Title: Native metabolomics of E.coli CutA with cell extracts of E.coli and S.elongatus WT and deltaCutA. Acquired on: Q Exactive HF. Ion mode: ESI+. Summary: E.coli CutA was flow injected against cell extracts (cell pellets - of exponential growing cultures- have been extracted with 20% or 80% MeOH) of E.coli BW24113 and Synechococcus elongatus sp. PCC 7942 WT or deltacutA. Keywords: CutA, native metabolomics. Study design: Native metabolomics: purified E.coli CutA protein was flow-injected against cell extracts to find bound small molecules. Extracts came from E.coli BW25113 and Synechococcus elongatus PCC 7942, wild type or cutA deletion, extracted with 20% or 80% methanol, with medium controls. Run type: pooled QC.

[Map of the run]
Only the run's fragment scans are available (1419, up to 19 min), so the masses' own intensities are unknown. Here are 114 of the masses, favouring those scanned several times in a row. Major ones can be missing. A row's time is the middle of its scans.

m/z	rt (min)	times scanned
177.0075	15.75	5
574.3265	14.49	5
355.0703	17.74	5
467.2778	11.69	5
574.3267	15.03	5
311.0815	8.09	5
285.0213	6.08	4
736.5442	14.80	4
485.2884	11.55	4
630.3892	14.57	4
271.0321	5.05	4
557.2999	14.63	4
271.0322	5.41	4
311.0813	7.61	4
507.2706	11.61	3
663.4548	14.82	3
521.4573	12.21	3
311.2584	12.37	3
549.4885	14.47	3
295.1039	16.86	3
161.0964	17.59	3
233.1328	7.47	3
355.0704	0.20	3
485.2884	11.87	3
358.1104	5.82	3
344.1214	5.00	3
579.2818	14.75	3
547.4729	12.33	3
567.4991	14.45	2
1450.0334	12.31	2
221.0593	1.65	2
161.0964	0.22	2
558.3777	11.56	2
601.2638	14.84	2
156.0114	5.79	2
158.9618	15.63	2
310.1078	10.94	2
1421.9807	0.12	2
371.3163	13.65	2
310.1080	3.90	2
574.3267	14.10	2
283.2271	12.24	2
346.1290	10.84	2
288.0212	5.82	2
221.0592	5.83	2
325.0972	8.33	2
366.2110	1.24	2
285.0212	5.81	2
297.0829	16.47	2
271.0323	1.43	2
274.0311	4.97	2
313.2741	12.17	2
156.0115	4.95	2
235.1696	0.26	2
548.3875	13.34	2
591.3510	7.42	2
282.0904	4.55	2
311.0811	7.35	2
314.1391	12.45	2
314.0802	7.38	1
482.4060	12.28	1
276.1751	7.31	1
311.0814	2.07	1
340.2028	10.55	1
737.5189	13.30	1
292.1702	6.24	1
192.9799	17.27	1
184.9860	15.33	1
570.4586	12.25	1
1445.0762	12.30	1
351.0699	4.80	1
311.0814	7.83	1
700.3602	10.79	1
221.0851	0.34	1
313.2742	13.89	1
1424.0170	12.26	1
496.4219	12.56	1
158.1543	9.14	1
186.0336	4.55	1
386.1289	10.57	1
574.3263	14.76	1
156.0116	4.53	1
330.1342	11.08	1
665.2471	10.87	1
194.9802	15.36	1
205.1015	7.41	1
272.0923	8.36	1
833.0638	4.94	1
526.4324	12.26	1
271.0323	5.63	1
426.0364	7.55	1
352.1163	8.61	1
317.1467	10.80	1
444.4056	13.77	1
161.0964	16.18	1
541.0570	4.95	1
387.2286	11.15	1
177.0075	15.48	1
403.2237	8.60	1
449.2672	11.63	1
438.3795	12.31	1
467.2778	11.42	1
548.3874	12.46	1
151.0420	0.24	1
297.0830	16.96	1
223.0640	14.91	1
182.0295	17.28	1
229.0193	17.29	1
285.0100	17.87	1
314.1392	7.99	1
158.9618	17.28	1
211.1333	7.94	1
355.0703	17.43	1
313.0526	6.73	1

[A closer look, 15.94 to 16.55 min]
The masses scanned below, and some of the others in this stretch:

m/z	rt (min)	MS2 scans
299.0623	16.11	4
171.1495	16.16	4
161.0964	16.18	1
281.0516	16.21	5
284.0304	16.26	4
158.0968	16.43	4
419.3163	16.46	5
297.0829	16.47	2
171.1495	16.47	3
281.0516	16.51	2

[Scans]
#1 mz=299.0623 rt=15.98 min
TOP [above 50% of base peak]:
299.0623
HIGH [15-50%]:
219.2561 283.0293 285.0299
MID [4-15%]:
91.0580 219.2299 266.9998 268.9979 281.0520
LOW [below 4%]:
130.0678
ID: Likely metal adduct ion.

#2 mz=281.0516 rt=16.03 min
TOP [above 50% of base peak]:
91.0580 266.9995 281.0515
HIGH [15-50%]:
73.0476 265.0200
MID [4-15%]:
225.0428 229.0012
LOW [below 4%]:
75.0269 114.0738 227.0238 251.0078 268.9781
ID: Likely siloxane background ion.

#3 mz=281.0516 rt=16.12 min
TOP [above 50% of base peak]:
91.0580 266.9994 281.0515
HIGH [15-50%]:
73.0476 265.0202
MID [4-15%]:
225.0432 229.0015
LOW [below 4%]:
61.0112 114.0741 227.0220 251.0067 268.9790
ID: Likely siloxane background ion.

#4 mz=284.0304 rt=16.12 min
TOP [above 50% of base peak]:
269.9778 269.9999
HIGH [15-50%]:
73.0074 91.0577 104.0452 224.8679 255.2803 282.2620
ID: Likely inorganic or metal-containing ion. This scan alone may not settle the call.

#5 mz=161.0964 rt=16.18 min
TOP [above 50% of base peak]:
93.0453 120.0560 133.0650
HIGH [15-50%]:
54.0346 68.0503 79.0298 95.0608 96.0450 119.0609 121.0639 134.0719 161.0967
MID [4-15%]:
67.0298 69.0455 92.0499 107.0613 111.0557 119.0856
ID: Mass differences fit C2H4 to 133.0650. Fragment formulas: 133.0650 C9H9O+, 119.0856 C9H11+. Tentative composition C11H13O+.

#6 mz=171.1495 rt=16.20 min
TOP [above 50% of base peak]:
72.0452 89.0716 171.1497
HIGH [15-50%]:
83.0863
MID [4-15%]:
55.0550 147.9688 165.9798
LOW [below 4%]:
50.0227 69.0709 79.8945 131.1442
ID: Fragments: 89.0716 C3H9N2O+, 83.0863 C6H11+, 72.0452 C3H6NO+, 55.0550 C4H7+. Ion C9H19N2O+, likely [M+H]+ of C9H18N2O; structure open.
Candidates for C9H18N2O [M+H]+, with the chance of each: 3-Cyclohexyl-1,1-dimethylurea, CN(C)C(=O)NC1CCCCC1, p=28%; none of these, p=72%

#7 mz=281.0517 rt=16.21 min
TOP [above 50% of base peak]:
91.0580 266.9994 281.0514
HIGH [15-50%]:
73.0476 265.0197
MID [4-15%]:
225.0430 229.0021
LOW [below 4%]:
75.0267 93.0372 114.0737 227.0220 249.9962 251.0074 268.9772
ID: Likely siloxane background ion.

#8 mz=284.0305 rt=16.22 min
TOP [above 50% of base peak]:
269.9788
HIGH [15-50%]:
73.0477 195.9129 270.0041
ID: Likely inorganic or metal-containing ion. This scan alone may not settle the call.

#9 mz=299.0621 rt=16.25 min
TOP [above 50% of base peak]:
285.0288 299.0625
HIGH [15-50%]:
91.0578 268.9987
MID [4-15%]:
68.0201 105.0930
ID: Tentative composition C12H16N2O3PS+. Much of the strong signal is not assigned to this ion.

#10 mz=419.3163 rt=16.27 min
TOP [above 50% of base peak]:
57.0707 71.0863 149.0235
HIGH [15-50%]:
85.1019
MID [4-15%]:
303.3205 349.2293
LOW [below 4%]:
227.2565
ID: By mass alone: 149.0235 C8H5O3+, 85.1019 C6H13+. Often a marker: 149.0235 (phthalate); isomers are possible.

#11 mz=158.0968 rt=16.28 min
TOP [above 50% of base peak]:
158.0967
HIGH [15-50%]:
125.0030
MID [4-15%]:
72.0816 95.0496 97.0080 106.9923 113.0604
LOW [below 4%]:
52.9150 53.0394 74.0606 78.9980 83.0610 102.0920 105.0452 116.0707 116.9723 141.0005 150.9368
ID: Tentative composition C11H12N+. Possibly formed in the source.

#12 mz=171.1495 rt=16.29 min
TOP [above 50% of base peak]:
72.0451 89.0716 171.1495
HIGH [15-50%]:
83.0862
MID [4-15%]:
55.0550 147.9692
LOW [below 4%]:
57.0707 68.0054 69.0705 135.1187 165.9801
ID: Peaks explained: 89.0716 C3H9N2O+, 72.0451 C3H6NO+. Ion C9H19N2O+, likely [M+H]+ of C9H18N2O; structure open.
Candidates for C9H18N2O [M+H]+, with the chance of each: 3-Cyclohexyl-1,1-dimethylurea, CN(C)C(=O)NC1CCCCC1, p=28%; none of these, p=72%

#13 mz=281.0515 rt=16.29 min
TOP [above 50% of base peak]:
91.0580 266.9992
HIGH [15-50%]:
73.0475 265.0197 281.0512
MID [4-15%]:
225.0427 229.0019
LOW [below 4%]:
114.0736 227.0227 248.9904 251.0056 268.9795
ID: Likely siloxane background ion.

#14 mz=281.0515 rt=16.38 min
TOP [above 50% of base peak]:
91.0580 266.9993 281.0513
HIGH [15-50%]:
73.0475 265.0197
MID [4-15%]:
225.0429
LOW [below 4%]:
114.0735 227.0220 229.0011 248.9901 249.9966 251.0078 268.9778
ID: Likely siloxane background ion.

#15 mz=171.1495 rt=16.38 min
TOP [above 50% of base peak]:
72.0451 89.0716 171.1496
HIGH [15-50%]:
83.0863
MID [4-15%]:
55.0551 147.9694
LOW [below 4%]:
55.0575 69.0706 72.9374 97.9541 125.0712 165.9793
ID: Assigned ions: 89.0716 C3H9N2O+, 72.0451 C3H6NO+. Ion C9H19N2O+, likely [M+H]+ of C9H18N2O; structure open.
Candidates for C9H18N2O [M+H]+, with the chance of each: 3-Cyclohexyl-1,1-dimethylurea, CN(C)C(=O)NC1CCCCC1, p=28%; none of these, p=72%

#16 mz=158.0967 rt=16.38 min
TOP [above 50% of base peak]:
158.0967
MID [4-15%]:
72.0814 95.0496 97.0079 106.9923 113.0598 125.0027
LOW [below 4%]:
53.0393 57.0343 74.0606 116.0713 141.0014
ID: Tentative composition C11H12N+. Possibly formed in the source.

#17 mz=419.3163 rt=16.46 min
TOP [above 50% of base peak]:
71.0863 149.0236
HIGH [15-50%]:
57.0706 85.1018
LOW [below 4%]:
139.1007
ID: Formula candidates: C26H43O4+ 0.81. The first would be C26H42O4 as [M+H]+. If C26H43O4+: peaks explained: 149.0236 C8H5O3+, 71.0863 C5H11+.

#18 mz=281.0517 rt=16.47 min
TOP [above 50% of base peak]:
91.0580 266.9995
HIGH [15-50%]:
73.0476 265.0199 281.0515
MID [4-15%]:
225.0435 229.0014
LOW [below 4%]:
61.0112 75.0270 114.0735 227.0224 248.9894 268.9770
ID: Likely siloxane background ion.

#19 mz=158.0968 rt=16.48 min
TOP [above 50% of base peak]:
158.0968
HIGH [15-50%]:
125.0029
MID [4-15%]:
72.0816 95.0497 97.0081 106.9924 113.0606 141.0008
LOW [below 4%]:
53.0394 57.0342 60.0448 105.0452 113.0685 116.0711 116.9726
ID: Tentative composition C11H12N+. Possibly formed in the source.

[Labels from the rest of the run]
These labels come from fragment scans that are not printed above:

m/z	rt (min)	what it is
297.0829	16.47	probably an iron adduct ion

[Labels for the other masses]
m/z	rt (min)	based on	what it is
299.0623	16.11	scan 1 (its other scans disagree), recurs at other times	probably a metal adduct ion (perhaps background, or a peak's tail)
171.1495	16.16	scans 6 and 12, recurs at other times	probably C9H18N2O [M+H]+ (perhaps background, or a peak's tail)
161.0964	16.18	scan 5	tentatively C11H13O+
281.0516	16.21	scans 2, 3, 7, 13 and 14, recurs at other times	probably a siloxane background ion (perhaps background, or a peak's tail)
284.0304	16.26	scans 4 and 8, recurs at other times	probably an inorganic or metal-containing ion (perhaps background, or a peak's tail)
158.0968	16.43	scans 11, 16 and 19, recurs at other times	tentatively C11H12N+ (perhaps background, or a peak's tail)
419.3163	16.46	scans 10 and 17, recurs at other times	unknown (perhaps background, or a peak's tail)
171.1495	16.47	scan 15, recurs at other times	probably C9H18N2O [M+H]+ (perhaps background, or a peak's tail)
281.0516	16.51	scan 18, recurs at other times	probably a siloxane background ion (perhaps background, or a peak's tail)